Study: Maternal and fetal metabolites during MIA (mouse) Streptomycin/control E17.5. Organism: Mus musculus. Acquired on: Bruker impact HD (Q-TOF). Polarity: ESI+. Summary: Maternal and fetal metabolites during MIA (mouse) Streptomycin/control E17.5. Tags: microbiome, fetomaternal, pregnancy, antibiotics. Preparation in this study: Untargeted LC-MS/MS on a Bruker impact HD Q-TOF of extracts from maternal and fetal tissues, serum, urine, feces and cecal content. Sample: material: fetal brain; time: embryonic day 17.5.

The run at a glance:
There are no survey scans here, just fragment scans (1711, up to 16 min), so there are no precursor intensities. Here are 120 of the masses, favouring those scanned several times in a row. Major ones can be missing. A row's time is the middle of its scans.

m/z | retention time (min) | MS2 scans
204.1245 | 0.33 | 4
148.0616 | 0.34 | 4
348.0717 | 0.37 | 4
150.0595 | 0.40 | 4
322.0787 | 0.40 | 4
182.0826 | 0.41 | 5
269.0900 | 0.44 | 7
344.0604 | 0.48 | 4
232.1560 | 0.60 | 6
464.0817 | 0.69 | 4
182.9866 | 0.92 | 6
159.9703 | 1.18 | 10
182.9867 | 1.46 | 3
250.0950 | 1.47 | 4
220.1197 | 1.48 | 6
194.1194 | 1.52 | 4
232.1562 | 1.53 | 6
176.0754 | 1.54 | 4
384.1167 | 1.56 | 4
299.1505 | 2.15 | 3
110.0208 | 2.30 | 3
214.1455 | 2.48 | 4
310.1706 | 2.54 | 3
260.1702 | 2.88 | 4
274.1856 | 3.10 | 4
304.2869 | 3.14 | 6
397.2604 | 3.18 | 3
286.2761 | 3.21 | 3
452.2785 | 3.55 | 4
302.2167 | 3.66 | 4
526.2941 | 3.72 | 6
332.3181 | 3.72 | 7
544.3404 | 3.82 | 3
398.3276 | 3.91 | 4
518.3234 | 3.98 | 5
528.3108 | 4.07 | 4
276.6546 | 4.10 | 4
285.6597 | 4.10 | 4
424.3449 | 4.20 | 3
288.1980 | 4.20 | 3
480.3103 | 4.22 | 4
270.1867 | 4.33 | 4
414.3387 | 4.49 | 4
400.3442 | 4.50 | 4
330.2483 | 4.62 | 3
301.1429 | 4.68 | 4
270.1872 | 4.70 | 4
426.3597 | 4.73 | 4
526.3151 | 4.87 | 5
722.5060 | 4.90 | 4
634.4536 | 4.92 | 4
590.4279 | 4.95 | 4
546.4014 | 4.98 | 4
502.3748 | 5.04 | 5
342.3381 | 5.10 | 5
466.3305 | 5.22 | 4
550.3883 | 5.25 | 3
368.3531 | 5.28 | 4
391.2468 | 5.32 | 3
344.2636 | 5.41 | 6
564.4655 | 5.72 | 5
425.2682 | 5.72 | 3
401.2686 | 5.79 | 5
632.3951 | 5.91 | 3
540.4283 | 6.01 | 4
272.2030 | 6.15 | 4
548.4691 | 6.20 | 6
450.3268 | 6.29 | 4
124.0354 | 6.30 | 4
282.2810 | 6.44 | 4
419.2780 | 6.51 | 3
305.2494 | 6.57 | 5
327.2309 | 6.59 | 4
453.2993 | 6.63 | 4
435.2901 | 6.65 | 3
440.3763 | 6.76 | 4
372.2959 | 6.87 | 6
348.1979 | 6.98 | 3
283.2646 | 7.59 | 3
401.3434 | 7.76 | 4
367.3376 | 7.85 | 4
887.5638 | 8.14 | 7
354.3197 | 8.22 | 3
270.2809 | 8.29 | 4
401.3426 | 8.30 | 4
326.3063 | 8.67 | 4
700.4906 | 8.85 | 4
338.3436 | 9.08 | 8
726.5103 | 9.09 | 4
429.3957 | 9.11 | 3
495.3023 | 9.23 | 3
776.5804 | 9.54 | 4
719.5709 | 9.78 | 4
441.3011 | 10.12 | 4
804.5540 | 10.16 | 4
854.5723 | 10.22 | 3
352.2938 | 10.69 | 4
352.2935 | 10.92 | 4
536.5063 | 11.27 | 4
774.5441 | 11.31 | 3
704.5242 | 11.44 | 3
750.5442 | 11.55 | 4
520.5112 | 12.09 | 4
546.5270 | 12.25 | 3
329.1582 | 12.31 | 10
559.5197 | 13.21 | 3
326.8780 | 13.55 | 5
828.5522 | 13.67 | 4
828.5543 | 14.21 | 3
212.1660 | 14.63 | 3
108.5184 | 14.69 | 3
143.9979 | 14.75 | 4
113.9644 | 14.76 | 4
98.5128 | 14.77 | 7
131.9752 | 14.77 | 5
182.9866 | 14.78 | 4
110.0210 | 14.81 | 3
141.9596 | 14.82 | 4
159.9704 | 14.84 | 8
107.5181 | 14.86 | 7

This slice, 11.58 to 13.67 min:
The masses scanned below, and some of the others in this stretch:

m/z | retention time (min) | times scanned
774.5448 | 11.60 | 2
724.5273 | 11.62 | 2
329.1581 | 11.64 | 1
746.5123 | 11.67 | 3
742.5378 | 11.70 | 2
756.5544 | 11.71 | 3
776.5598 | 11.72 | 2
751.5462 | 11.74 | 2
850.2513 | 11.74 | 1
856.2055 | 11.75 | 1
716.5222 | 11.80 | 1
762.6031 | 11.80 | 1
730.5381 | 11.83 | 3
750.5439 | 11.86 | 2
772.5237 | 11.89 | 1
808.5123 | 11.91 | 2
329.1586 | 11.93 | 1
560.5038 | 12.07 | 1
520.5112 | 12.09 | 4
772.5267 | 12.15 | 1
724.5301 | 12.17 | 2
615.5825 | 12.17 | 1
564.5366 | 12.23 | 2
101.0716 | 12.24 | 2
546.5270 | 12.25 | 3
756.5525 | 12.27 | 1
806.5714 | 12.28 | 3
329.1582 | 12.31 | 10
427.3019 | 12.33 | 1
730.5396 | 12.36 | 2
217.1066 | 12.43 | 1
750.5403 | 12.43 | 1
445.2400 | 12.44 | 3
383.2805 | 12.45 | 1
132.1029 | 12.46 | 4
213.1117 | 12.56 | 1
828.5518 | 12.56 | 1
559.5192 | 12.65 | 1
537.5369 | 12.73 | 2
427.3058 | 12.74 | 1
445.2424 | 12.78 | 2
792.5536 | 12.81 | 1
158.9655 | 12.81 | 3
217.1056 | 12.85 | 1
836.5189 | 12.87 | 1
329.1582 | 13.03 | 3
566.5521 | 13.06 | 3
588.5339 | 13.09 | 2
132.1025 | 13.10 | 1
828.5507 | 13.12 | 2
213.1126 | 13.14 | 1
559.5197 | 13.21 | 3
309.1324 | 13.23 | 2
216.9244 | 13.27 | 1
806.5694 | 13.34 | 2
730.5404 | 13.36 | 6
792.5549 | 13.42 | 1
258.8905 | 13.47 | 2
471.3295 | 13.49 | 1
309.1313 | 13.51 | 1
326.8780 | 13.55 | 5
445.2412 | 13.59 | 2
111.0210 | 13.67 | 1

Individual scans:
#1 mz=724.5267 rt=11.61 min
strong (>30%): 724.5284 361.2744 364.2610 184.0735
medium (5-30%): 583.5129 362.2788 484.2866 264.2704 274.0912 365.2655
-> Composition C41H75NO7P+; not identified further. (p = 0.99). Class: Glycerophospholipids.
Peak assignments: m/z 724.5284 C41H75NO7P+ precursor; m/z 583.5129 C39H67O3+ (loss of C2H8NO4P); m/z 484.2866 C25H43NO6P+; m/z 364.2610 C18H39NO4P+; m/z 361.2744 C23H37O3+; m/z 264.2704 C18H34N+; m/z 184.0735 C5H15NO4P+

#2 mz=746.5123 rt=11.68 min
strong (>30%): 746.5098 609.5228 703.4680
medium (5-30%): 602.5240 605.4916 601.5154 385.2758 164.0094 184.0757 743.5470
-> Composition C41H74NNaO7P+; not identified further. Another ion of the same compound would help confirm this. (p = 0.91).
Peak assignments: m/z 746.5098 C41H74NNaO7P+ precursor; m/z 703.4680 C39H69NaO7P+ (loss of C2H5N); m/z 609.5228 C39H70NaO3+ (loss of C2H4NO4P); m/z 605.4916 C39H66NaO3+ (loss of C2H8NO4P); m/z 164.0094 C2H8NNaO4P+

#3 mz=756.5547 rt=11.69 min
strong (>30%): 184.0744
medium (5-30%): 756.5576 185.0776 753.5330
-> PC 34:3, C42H78NO8P, [M+H]+; phosphatidylcholine by its class-specific fragments.
Peak assignments: m/z 756.5576 C42H79NO8P+ precursor; m/z 184.0744 C5H15NO4P+

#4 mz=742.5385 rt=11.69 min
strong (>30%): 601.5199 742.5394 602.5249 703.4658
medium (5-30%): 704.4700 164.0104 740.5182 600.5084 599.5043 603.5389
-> Composition C41H77NO8P+; not identified further. (p = 0.96).
Peak assignments: m/z 742.5394 C41H77NO8P+ precursor; m/z 603.5389 C39H71O4+ (loss of C2H6NO4P); m/z 601.5199 C39H69O4+ (loss of C2H8NO4P); m/z 599.5043 C39H67O4+; m/z 164.0104 C4H7NO4P+

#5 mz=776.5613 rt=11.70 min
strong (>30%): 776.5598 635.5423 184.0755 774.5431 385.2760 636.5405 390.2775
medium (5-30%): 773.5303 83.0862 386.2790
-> Composition C45H79NO7P+; not identified further. (p = 0.97).
Peak assignments: m/z 776.5598 C45H79NO7P+ precursor; m/z 635.5423 C43H71O3+ (loss of C2H8NO4P); m/z 390.2775 C20H41NO4P+; m/z 83.0862 C6H11+

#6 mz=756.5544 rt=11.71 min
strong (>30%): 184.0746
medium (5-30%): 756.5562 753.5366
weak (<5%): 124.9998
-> C42H79NO8P+; most likely C42H78NO8P as [M+H]+. No structure assigned. (p = 0.96). Class: Glycerophospholipids.
Peak assignments: m/z 756.5562 C42H79NO8P+ precursor; m/z 184.0746 C5H15NO4P+; m/z 124.9998 C2H6O4P+

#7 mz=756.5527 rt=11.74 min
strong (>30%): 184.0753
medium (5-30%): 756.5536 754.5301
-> Lipid: PC 34:3 (C42H78NO8P, [M+H]+).

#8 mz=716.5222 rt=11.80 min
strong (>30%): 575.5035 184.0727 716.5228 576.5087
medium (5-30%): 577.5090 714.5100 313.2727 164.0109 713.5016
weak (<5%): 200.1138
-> Composition C39H75NO8P+; not identified further. (p = 1.00).
Peak assignments: m/z 716.5228 C39H75NO8P+ precursor; m/z 575.5035 C37H67O4+ (loss of C2H8NO4P); m/z 164.0109 C4H7NO4P+

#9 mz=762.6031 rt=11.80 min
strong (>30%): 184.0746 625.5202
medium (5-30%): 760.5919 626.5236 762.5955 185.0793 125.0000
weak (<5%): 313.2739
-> [M+H]+ of PC 34:0, C42H84NO8P (rule-based lipid annotation). Sum composition; the individual chains are not resolved.
Peak assignments: m/z 762.5955 C42H85NO8P+ precursor; m/z 313.2739 C19H37O3+; m/z 184.0746 C5H15NO4P+; m/z 125.0000 C2H6O4P+

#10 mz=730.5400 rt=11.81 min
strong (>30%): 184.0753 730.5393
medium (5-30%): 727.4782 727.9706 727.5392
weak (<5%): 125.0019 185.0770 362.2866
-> phosphatidylcholine; PC 32:2; C40H76NO8P; [M+H]+.

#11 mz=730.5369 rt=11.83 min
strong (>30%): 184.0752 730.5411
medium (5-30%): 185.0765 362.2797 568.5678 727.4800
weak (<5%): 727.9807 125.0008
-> phosphatidylcholine; PC 32:2; C40H76NO8P; [M+H]+.
Peak assignments: m/z 730.5411 C40H77NO8P+ precursor; m/z 568.5678 C36H74NO3+ (loss of C4H3O5P); m/z 125.0008 C2H6O4P+

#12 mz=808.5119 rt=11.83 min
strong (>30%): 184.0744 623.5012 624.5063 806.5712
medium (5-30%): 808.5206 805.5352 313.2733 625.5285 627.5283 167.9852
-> C44H75NO10P+; most likely C44H74NO10P as [M+H]+. No structure assigned. (p = 0.94).
Peak assignments: m/z 808.5206 C44H75NO10P+ precursor; m/z 313.2733 C19H37O3+; m/z 184.0744 C5H15NO4P+

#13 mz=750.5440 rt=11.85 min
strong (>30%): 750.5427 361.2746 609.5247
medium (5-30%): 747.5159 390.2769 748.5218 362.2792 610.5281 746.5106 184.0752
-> Composition C43H77NO7P+; not identified further. (p = 1.00).
Peak assignments: m/z 750.5427 C43H77NO7P+ precursor; m/z 390.2769 C20H41NO4P+; m/z 361.2746 C23H37O3+

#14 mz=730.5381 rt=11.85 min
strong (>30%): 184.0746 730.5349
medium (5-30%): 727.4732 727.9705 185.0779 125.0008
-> PC 32:2, C40H76NO8P, [M+H]+; phosphatidylcholine by its class-specific fragments.
Peak assignments: m/z 730.5349 C40H77NO8P+ precursor; m/z 184.0746 C5H15NO4P+; m/z 125.0008 C2H6O4P+

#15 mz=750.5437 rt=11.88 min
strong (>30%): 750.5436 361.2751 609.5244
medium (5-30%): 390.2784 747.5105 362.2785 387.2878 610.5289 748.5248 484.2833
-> Composition C43H77NO7P+; not identified further. (p = 0.99).
Peak assignments: m/z 750.5436 C43H77NO7P+ precursor; m/z 484.2833 C25H43NO6P+; m/z 361.2751 C23H37O3+

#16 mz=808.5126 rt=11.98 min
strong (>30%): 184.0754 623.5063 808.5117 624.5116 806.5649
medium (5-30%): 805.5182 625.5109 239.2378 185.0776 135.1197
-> C44H75NO10P+; most likely C44H74NO10P as [M+H]+. No structure assigned. (p = 0.94).
Peak assignments: m/z 808.5117 C44H75NO10P+ precursor; m/z 239.2378 C16H31O+

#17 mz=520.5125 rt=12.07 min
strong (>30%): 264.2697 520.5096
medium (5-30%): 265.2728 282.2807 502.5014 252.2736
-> Fragments are those of a ceramide. Mass fits Cer 18:1;O2/16:0, C34H67NO3, as [M+H-H2O]+.
Peak assignments: m/z 520.5096 C34H66NO2+ precursor; m/z 502.5014 C34H64NO+ (loss of H2O); m/z 282.2807 C18H36NO+; m/z 264.2697 C18H34N+

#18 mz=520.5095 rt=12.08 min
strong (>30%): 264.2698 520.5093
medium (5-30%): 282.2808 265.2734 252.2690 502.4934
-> Lipid: Cer 18:1;O2/16:0 (C34H67NO3, [M+H-H2O]+).
Peak assignments: m/z 520.5093 C34H66NO2+ precursor; m/z 282.2808 C18H36NO+; m/z 264.2698 C18H34N+; m/z 252.2690 C17H34N+

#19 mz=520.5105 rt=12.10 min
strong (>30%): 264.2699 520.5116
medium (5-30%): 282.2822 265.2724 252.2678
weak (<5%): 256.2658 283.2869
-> Level 3: Cer 18:1;O2/16:0 | C34H67NO3 | [M+H-H2O]+.
Peak assignments: m/z 520.5116 C34H66NO2+ precursor; m/z 282.2822 C18H36NO+; m/z 264.2699 C18H34N+; m/z 256.2658 C16H34NO+; m/z 252.2678 C17H34N+

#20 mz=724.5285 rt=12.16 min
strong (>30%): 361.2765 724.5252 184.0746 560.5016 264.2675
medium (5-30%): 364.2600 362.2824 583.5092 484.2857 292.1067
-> Composition C41H75NO7P+; not identified further. (p = 0.99).
Peak assignments: m/z 724.5252 C41H75NO7P+ precursor; m/z 583.5092 C39H67O3+ (loss of C2H8NO4P); m/z 484.2857 C25H43NO6P+; m/z 364.2600 C18H39NO4P+; m/z 361.2765 C23H37O3+; m/z 184.0746 C5H15NO4P+

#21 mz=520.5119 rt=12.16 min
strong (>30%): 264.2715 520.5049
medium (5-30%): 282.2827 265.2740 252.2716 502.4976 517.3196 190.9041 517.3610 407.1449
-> Fragments are those of a ceramide. Mass fits Cer 18:1;O2/16:0, C34H67NO3, as [M+H-H2O]+.
Peak assignments: m/z 502.4976 C34H64NO+ (loss of H2O); m/z 282.2827 C18H36NO+; m/z 264.2715 C18H34N+; m/z 252.2716 C17H34N+

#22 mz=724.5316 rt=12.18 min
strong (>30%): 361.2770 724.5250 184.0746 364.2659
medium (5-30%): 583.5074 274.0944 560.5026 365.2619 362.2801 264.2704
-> Composition C41H75NO7P+; not identified further. (p = 0.98).
Peak assignments: m/z 724.5250 C41H75NO7P+ precursor; m/z 583.5074 C39H67O3+ (loss of C2H8NO4P); m/z 361.2770 C23H37O3+; m/z 264.2704 C18H34N+; m/z 184.0746 C5H15NO4P+

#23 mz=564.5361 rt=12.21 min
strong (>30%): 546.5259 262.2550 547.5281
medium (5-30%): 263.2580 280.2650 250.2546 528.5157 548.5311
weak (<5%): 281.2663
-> C36H70NO3+; most likely C36H69NO3 as [M+H]+. No structure assigned. (p = 1.00). Class: Sphingolipids.
Peak assignments: m/z 546.5259 C36H68NO2+ (loss of H2O); m/z 528.5157 C36H66NO+ (loss of 2 H2O); m/z 280.2650 C18H34NO+; m/z 262.2550 C18H32N+; m/z 250.2546 C17H32N+

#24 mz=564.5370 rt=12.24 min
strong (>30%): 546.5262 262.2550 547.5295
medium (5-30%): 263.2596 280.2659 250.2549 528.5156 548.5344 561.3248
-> C36H70NO3+; most likely C36H69NO3 as [M+H]+. No structure assigned. (p = 1.00).
Peak assignments: m/z 546.5262 C36H68NO2+ (loss of H2O); m/z 528.5156 C36H66NO+ (loss of 2 H2O); m/z 280.2659 C18H34NO+; m/z 262.2550 C18H32N+; m/z 250.2549 C17H32N+

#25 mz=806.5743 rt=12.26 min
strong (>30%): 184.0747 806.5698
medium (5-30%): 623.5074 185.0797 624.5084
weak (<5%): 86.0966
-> [M+H]+ of PC 38:6, C46H80NO8P (rule-based lipid annotation).
Peak assignments: m/z 806.5698 C46H81NO8P+ precursor; m/z 184.0747 C5H15NO4P+; m/z 86.0966 C5H12N+

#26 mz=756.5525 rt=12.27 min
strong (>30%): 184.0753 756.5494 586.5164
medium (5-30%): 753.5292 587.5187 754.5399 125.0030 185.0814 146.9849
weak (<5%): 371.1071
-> C42H79NO8P+; most likely C42H78NO8P as [M+H]+. No structure assigned. (p = 0.75).
Peak assignments: m/z 756.5494 C42H79NO8P+ precursor; m/z 146.9849 C4H4O4P+

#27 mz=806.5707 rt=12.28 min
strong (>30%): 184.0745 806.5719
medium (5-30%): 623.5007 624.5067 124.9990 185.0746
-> C46H81NO8P+; most likely C46H80NO8P as [M+H]+. No structure assigned. (p = 0.82).
Peak assignments: m/z 806.5719 C46H81NO8P+ precursor; m/z 184.0745 C5H15NO4P+

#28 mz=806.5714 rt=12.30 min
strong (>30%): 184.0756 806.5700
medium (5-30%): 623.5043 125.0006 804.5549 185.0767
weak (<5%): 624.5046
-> Level 3: PC 38:6 | C46H80NO8P | [M+H]+.
Peak assignments: m/z 806.5700 C46H81NO8P+ precursor; m/z 125.0006 C2H6O4P+

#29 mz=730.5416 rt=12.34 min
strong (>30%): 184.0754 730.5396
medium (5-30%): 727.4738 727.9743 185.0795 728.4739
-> Fragments are those of a phosphatidylcholine. Mass fits PC 32:2, C40H76NO8P, as [M+H]+.

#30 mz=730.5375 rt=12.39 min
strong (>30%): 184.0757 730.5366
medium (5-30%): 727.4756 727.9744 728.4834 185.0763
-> Level 3: PC 32:2 | C40H76NO8P | [M+H]+.

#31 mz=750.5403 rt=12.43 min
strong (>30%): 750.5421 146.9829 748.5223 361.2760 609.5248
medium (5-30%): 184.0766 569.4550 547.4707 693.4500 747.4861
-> Ion formula probably C43H77NO7P+. This scan alone may not settle the call.

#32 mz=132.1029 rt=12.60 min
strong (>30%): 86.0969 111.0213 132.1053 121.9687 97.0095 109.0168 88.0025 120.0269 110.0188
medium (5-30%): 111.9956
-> Losses from the precursor: CH2O2 to 86.0969. Fragments with one fitting formula: 86.0969 C5H12N+. Commonly read as 86.0969 (leucine or isoleucine immonium), though other structures fit.

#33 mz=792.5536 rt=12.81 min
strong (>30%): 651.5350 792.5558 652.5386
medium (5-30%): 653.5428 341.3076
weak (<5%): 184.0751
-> Level 3: PE 40:6 | C45H78NO8P | [M+H]+.
Peak assignments: m/z 792.5558 C45H79NO8P+ precursor; m/z 341.3076 C21H41O3+

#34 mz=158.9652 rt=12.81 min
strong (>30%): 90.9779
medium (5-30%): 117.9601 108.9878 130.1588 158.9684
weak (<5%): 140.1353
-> Likely salt cluster ion. (p = 0.80)

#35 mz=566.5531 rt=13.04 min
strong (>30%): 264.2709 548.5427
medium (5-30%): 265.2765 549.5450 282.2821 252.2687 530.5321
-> [M+H]+ of Cer 18:1;O2/18:0, C36H71NO3 (rule-based lipid annotation).
Peak assignments: m/z 548.5427 C36H70NO2+ (loss of H2O); m/z 530.5321 C36H68NO+ (loss of 2 H2O); m/z 282.2821 C18H36NO+; m/z 264.2709 C18H34N+; m/z 252.2687 C17H34N+

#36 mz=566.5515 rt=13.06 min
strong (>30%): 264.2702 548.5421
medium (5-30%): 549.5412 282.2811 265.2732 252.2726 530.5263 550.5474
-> Lipid: Cer 18:1;O2/18:0 (C36H71NO3, [M+H]+).
Peak assignments: m/z 548.5421 C36H70NO2+ (loss of H2O); m/z 282.2811 C18H36NO+; m/z 264.2702 C18H34N+

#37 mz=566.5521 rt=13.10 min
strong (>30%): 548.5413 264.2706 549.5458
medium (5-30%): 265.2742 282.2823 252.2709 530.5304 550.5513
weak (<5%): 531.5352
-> Fragments are those of a ceramide. Mass fits Cer 18:1;O2/18:0, C36H71NO3, as [M+H]+. Double-bond positions are not determined.
Peak assignments: m/z 548.5413 C36H70NO2+ (loss of H2O); m/z 530.5304 C36H68NO+ (loss of 2 H2O); m/z 282.2823 C18H36NO+; m/z 264.2706 C18H34N+; m/z 252.2709 C17H34N+

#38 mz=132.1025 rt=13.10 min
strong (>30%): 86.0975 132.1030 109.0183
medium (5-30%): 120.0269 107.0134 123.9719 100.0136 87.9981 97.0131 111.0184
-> Ion formula probably C6H14NO2+. This scan alone may not settle the call.

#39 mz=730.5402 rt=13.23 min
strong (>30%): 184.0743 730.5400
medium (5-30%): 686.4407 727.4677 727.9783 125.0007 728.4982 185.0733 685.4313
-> Fragments are those of a phosphatidylcholine. Mass fits PC 32:2, C40H76NO8P, as [M+H]+.
Peak assignments: m/z 730.5400 C40H77NO8P+ precursor; m/z 184.0743 C5H15NO4P+; m/z 125.0007 C2H6O4P+

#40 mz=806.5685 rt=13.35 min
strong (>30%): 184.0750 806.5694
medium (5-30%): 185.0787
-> [M+H]+ of PC 38:6, C46H80NO8P (rule-based lipid annotation).
Peak assignments: m/z 184.0750 C5H15NO4P+

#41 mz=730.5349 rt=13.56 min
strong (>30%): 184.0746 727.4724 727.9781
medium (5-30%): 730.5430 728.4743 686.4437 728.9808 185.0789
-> C40H77NO8P+; most likely C40H76NO8P as [M+H]+. No structure assigned.

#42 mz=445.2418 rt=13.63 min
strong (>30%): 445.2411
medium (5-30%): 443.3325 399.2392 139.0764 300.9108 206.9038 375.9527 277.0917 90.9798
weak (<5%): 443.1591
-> Losses from the precursor: CH2O2 to 399.2392.

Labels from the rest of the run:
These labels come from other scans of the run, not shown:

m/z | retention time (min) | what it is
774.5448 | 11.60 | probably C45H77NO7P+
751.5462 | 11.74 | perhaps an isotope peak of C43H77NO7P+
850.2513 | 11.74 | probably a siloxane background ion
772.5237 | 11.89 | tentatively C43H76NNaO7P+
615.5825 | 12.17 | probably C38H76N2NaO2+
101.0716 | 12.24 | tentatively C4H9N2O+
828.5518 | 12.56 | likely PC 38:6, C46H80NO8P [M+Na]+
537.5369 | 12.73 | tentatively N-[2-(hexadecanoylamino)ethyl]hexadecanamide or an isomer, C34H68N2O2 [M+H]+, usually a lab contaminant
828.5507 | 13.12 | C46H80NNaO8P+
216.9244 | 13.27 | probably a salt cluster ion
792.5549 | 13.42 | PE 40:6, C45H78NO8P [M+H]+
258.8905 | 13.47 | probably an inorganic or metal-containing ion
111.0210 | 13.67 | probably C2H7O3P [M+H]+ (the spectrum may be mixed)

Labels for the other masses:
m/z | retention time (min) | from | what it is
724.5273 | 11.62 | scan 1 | C41H75NO7P+
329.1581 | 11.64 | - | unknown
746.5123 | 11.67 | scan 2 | probably C41H74NNaO7P+
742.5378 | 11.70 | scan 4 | C41H77NO8P+
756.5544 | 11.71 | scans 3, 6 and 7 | PC 34:3, C42H78NO8P [M+H]+
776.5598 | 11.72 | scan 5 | C45H79NO7P+
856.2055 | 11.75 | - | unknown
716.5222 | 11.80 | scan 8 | C39H75NO8P+
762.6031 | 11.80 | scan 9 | PC 34:0, C42H84NO8P [M+H]+
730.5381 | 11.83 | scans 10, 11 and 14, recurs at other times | PC 32:2, C40H76NO8P [M+H]+ (perhaps background, or a peak's tail)
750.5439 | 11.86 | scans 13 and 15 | C43H77NO7P+
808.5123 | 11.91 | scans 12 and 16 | probably C44H74NO10P [M+H]+
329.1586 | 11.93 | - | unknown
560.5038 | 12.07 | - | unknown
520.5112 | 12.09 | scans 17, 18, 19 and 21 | Cer 18:1;O2/16:0, C34H67NO3 [M+H-H2O]+
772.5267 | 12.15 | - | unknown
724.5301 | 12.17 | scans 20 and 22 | C41H75NO7P+
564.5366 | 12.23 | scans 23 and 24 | probably C36H69NO3 [M+H]+
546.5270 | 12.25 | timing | probably [M+H-H2O]+ of the molecule that gives 564.5366 (C36H69NO3)
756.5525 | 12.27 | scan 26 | probably C42H78NO8P [M+H]+
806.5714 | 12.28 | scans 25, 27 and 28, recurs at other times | PC 38:6, C46H80NO8P [M+H]+ (perhaps background, or a peak's tail)
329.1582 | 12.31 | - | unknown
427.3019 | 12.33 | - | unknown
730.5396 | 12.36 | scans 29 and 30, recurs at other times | PC 32:2, C40H76NO8P [M+H]+ (perhaps background, or a peak's tail)
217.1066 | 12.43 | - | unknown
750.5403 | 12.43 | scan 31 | tentatively C43H77NO7P+
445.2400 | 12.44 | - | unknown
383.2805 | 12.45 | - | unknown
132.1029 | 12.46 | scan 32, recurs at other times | unknown (perhaps background, or a peak's tail)
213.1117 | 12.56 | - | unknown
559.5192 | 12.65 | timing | probably [M+Na]+ of the molecule that gives 537.5369 (tentatively N-[2-(hexadecanoylamino)ethyl]hexadecanamide or an isomer), usually a lab contaminant
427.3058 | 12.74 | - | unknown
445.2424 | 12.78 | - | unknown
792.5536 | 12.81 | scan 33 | PE 40:6, C45H78NO8P [M+H]+
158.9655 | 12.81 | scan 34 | probably a salt cluster ion
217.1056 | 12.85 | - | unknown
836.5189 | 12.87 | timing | probably [M+2Na-H]+ of the molecule that gives 792.5536 (PE 40:6)
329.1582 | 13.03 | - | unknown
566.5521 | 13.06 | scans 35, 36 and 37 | Cer 18:1;O2/18:0, C36H71NO3 [M+H]+
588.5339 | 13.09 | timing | probably [M+Na]+ of the molecule that gives 566.5521 (Cer 18:1;O2/18:0)
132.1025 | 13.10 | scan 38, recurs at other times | tentatively C6H14NO2+ (perhaps background, or a peak's tail)
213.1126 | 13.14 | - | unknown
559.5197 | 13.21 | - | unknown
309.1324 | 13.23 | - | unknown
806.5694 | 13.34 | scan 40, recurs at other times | PC 38:6, C46H80NO8P [M+H]+ (perhaps background, or a peak's tail)
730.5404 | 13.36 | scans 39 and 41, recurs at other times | PC 32:2, C40H76NO8P [M+H]+ (perhaps background, or a peak's tail)
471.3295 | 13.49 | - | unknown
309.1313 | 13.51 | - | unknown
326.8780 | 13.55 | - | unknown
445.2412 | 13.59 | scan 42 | unknown

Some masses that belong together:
- At 12.23 min, 2 masses probably come from one molecule, C36H69NO3: 564.5366 [M+H]+ and 546.5270 [M+H-H2O]+.
- At 12.73 min, 2 masses probably come from one molecule, tentatively N-[2-(hexadecanoylamino)ethyl]hexadecanamide or an isomer (C34H68N2O2), usually a lab contaminant: 537.5369 [M+H]+ and 559.5192 [M+Na]+.
- At 12.81 min, 2 masses probably come from one molecule, PE 40:6 (C45H78NO8P): 792.5536 [M+H]+ and 836.5189 [M+2Na-H]+.
- At 13.06 min, 2 masses probably come from one molecule, Cer 18:1;O2/18:0 (C36H71NO3): 566.5521 [M+H]+ and 588.5339 [M+Na]+.